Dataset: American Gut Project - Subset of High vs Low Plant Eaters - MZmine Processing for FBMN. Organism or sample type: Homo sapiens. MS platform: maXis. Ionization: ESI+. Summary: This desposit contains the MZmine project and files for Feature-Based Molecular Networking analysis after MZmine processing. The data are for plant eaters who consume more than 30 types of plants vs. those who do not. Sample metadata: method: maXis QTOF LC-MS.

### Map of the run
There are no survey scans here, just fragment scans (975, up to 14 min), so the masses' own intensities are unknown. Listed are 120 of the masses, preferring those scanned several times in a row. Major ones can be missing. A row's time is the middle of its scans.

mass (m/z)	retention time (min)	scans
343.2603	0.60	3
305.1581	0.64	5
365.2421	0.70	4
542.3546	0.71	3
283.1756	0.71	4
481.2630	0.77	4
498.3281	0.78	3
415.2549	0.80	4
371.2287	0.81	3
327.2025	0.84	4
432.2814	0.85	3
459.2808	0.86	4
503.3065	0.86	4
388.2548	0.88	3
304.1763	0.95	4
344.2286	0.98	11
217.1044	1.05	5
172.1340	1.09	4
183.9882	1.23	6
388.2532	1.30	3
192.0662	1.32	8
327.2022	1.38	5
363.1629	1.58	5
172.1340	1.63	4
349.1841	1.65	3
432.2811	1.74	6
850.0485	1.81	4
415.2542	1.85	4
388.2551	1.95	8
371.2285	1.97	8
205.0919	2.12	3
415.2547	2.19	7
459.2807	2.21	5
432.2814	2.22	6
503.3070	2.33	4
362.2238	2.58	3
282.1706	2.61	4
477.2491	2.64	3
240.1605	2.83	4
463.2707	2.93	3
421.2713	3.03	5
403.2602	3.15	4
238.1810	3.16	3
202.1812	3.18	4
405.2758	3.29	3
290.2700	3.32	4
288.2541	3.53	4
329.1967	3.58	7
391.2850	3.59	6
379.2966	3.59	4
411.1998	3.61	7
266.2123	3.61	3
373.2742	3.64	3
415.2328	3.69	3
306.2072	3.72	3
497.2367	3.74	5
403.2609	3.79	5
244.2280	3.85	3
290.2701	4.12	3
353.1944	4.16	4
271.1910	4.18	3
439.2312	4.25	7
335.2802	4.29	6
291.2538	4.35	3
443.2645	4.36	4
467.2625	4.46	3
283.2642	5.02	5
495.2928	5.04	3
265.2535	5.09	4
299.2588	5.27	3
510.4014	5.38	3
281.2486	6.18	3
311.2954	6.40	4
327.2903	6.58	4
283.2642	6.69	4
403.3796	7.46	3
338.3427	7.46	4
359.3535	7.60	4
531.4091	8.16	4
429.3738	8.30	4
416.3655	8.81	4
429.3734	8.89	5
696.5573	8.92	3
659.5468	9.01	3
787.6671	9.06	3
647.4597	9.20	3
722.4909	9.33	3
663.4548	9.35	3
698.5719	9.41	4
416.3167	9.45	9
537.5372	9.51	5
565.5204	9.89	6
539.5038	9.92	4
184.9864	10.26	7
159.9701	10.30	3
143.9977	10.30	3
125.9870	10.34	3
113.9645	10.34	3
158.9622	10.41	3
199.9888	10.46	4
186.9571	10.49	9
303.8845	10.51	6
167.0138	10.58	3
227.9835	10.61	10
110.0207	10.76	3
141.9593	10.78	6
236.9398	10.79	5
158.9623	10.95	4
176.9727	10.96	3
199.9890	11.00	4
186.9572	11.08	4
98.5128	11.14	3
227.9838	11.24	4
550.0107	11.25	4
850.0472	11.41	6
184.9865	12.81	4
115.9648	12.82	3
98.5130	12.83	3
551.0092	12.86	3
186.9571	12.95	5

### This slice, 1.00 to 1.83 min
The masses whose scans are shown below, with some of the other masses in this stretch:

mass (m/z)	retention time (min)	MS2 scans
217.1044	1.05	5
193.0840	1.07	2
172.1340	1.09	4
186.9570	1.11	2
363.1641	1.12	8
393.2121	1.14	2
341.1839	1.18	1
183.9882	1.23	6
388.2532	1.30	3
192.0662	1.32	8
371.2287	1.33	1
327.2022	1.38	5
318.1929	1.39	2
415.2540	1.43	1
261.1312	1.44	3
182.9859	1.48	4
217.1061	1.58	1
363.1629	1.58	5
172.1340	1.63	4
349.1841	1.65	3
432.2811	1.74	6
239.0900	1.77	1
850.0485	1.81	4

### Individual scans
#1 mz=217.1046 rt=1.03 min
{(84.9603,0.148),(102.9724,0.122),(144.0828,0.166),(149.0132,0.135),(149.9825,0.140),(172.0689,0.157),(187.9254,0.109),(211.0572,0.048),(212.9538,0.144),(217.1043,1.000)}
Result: Best ion formula, uncertain: C9H14N4NaO+. This scan alone may not settle the call.

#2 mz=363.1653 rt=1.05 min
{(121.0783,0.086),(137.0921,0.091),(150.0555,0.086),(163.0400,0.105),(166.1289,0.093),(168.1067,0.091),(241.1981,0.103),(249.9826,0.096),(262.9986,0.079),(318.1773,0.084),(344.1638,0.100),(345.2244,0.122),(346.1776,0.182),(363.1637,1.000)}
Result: Unknown.

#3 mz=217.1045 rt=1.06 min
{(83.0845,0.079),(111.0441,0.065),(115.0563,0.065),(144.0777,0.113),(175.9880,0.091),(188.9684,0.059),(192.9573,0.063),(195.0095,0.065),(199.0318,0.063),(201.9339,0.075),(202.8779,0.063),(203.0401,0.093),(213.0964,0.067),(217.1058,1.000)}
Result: Best ion formula, uncertain: C9H14N4NaO+. This scan alone may not settle the call.

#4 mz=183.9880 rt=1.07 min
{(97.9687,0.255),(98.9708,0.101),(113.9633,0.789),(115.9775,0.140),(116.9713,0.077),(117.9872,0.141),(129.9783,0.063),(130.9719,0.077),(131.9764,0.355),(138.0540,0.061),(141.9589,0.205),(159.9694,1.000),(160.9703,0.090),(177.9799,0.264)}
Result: Reads as inorganic or metal-containing ion. Estimated probability 0.80.

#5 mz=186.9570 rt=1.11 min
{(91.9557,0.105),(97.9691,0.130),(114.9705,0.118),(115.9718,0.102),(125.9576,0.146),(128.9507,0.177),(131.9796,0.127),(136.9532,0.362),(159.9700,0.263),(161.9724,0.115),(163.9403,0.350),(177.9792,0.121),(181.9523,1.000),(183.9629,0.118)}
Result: Reads as inorganic or metal-containing ion. Estimated probability 0.65.

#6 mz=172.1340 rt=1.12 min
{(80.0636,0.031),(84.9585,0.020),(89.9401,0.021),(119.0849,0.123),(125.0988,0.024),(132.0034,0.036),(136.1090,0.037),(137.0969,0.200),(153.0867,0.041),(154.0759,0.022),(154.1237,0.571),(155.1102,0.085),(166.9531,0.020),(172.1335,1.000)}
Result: Mass differences fit H2O to 154.1237, H2O + NH3 to 137.0969.

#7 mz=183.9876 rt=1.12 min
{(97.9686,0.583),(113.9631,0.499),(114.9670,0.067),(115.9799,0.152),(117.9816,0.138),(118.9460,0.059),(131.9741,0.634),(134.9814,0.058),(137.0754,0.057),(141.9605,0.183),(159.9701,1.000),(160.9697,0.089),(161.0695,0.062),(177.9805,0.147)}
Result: Reads as inorganic or metal-containing ion. Estimated probability 0.80.

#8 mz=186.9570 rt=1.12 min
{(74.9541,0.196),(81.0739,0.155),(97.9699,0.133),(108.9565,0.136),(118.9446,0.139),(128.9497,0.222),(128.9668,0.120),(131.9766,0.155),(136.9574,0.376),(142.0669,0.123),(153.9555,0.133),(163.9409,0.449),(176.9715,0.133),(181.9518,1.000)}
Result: Reads as inorganic or metal-containing ion. Estimated probability 0.65.

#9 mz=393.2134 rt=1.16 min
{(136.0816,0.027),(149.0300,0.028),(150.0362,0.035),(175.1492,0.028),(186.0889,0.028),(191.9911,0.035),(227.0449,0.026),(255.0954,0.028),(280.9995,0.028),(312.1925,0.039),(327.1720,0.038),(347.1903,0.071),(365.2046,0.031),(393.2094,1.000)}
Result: Unassigned.

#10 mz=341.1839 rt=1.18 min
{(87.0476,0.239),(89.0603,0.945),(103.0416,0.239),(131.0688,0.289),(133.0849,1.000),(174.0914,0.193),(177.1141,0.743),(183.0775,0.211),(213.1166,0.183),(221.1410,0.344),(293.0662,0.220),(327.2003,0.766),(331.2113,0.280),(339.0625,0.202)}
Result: Low-mass fragments fit 89.0603 C4H9O2+.

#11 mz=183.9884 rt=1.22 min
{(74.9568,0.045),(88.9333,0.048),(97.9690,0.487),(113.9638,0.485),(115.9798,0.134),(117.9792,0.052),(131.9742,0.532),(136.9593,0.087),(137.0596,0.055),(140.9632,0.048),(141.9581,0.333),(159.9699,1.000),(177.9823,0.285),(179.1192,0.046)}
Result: Reads as inorganic or metal-containing ion. Estimated probability 0.80.

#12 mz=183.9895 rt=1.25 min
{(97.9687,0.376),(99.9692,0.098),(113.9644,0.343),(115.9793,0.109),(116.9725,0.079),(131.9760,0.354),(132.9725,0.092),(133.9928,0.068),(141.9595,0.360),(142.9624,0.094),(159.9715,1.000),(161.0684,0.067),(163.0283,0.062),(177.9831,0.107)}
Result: Reads as inorganic or metal-containing ion. Estimated probability 0.80.

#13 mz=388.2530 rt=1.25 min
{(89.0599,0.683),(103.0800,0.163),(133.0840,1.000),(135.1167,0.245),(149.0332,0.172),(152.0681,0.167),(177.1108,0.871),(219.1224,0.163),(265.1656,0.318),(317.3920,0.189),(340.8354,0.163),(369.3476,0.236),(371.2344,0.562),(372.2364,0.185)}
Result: Best ion formula, uncertain: C16H38NO9+. Much of the strong signal is not assigned to this ion.

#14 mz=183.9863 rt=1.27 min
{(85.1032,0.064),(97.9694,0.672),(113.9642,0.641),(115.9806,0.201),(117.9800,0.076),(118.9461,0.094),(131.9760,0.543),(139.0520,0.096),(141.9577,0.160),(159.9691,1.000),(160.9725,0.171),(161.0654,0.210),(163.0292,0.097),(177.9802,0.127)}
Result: Reads as inorganic or metal-containing ion. Estimated probability 0.80.

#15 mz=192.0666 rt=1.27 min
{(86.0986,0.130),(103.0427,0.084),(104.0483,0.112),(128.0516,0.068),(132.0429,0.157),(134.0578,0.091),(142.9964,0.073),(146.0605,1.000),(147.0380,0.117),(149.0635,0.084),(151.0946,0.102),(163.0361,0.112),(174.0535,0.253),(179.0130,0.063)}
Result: Ion C10H10NO3+, likely [M+H]+ of C10H9NO3; structure open. This scan alone may not settle the call. Estimated probability 0.77.
Structure candidates for C10H9NO3 [M+H]+, most likely first:
  (2-oxo-2,3-dihydro-1H-indol-3-yl)acetic acid, O=C(O)CC1C(O)=Nc2ccccc21, p=0.15
  2-oxo-1,2,3,4-tetrahydroquinoline-4-carboxylic acid, O=C(O)C1CC(O)=Nc2ccccc21, p=0.04
  not listed, p=0.81
Annotated peaks:
  104.0483 = C7H6N+ (loss of C3H4O3)
  146.0605 = C9H8NO+ (loss of CH2O2)

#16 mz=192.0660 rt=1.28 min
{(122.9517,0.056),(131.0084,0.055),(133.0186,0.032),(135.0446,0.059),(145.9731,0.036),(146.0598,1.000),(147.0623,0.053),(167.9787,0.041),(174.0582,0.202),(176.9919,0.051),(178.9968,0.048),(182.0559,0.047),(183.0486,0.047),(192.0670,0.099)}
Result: Ion C10H10NO3+, likely [M+H]+ of C10H9NO3; structure open. This scan alone may not settle the call. Estimated probability 0.79.
Structure candidates for C10H9NO3 [M+H]+, most likely first:
  (2-oxo-2,3-dihydro-1H-indol-3-yl)acetic acid, O=C(O)CC1C(O)=Nc2ccccc21, p=0.15
  2-oxo-1,2,3,4-tetrahydroquinoline-4-carboxylic acid, O=C(O)C1CC(O)=Nc2ccccc21, p=0.04
  not listed, p=0.81
Annotated peaks:
  135.0446 = C8H7O2+ (loss of C2H3NO)
  146.0598 = C9H8NO+ (loss of CH2O2)
  192.0670 = C10H10NO3+ precursor

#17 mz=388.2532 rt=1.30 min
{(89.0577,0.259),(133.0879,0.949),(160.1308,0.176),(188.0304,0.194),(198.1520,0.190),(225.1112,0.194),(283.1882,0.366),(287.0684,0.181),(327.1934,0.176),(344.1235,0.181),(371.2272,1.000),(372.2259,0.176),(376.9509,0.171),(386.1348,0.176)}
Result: Best ion formula, uncertain: C16H38NO9+.

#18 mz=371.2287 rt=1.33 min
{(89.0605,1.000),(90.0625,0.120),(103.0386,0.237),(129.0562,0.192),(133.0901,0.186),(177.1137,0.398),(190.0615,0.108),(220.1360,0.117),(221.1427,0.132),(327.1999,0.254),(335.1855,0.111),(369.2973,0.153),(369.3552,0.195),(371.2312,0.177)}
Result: The ion is C16H35O9+. This scan alone may not settle the call.

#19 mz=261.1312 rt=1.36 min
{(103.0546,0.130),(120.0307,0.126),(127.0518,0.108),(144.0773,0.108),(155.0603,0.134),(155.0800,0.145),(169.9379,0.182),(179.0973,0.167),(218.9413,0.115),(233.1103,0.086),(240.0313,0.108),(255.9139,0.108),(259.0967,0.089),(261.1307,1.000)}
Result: Best ion formula, uncertain: C10H22NaO6+. This ion alone may not settle the call.

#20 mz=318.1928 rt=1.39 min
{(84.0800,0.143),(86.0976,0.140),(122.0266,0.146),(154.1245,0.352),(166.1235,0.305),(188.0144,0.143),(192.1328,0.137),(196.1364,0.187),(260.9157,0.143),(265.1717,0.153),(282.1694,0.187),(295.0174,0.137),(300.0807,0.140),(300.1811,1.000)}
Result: Mass differences fit H2O to 300.1811. Low-mass fragments fit 84.0800 C5H10N+.

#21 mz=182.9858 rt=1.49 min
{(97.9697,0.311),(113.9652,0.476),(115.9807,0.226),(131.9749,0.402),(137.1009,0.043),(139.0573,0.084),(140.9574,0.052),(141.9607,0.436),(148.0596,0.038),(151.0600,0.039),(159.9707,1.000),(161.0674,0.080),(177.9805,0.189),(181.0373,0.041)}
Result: Reads as inorganic or metal-containing ion. Estimated probability 0.80.

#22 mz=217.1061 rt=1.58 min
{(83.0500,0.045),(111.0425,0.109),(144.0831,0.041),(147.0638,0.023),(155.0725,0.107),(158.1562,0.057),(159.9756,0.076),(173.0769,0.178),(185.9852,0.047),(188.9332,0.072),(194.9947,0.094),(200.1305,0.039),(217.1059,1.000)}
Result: Best ion formula, uncertain: C9H14N4NaO+.

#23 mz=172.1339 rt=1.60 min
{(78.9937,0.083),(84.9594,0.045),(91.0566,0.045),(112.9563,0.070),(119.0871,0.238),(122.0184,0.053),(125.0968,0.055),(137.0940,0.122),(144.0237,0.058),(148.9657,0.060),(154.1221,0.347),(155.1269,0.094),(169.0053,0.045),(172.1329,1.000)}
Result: Ion C9H18NO2+, likely [M+H]+ of C9H17NO2; structure open.

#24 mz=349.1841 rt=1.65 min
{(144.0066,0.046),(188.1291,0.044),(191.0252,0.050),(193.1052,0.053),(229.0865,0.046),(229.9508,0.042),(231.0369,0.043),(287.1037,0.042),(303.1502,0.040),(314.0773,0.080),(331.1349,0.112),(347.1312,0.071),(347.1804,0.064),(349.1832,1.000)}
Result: Best ion formula, uncertain: C14H30NaO8+. This ion alone may not settle the call.

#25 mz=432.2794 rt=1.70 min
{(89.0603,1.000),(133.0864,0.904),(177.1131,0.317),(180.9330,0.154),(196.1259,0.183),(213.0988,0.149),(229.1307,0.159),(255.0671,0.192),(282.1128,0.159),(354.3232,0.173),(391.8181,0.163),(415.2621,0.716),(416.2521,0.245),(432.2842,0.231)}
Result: Best ion formula, uncertain: C18H42NO10+. This ion alone may not settle the call. Much of the strong signal is not assigned to this ion.

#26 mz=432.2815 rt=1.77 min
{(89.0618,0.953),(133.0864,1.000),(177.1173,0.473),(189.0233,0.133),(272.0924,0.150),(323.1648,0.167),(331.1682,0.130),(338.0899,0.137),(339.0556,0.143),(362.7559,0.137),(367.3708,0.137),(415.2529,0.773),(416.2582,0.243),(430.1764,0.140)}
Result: Best ion formula, uncertain: C18H42NO10+. Much of the strong signal is not assigned to this ion.

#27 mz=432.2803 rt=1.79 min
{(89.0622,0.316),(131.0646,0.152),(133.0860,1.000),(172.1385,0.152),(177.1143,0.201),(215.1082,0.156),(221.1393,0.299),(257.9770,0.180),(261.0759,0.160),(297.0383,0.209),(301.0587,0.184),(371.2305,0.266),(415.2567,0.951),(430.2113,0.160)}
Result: Best ion formula, uncertain: C18H42NO10+. This ion alone may not settle the call.

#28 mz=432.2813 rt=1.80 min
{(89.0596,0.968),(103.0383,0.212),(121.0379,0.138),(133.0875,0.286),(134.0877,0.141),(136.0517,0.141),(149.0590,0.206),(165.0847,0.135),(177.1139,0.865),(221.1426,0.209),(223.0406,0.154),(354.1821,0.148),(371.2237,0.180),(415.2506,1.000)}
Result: Best ion formula, uncertain: C18H42NO10+. The call may need more than this one scan. Estimated probability 0.73.
Annotated peaks:
  89.0596 = C4H9O2+
  103.0383 = C4H7O3+
  136.0517 = C8H8O2+•
  149.0590 = C9H9O2+
  177.1139 = C11H15NO+•
  415.2506 = C18H39O10+ (loss of NH3)

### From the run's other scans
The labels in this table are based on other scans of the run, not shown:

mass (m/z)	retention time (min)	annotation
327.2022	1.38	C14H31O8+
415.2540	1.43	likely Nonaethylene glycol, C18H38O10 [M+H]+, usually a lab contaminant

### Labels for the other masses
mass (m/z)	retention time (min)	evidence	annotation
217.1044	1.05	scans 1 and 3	tentatively C9H14N4NaO+
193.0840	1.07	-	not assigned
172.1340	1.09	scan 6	not assigned
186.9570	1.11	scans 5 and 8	probably an inorganic or metal-containing ion
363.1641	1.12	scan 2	not assigned
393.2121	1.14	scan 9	not assigned
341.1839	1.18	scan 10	not assigned
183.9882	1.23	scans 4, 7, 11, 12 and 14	probably an inorganic or metal-containing ion
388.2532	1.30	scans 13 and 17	tentatively C16H38NO9+ (the spectrum may be mixed)
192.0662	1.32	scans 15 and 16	probably C10H9NO3 [M+H]+
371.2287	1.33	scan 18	probably C16H35O9+
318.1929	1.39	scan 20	not assigned
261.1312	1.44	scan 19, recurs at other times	tentatively C10H22NaO6+ (perhaps background, or a peak's tail)
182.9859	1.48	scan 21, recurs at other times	probably an inorganic or metal-containing ion (perhaps background, or a peak's tail)
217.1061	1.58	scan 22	tentatively C9H14N4NaO+
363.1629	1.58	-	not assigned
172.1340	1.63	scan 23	probably C9H17NO2 [M+H]+
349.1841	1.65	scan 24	tentatively C14H30NaO8+
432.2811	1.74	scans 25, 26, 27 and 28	tentatively C18H42NO10+ (the spectrum may be mixed)
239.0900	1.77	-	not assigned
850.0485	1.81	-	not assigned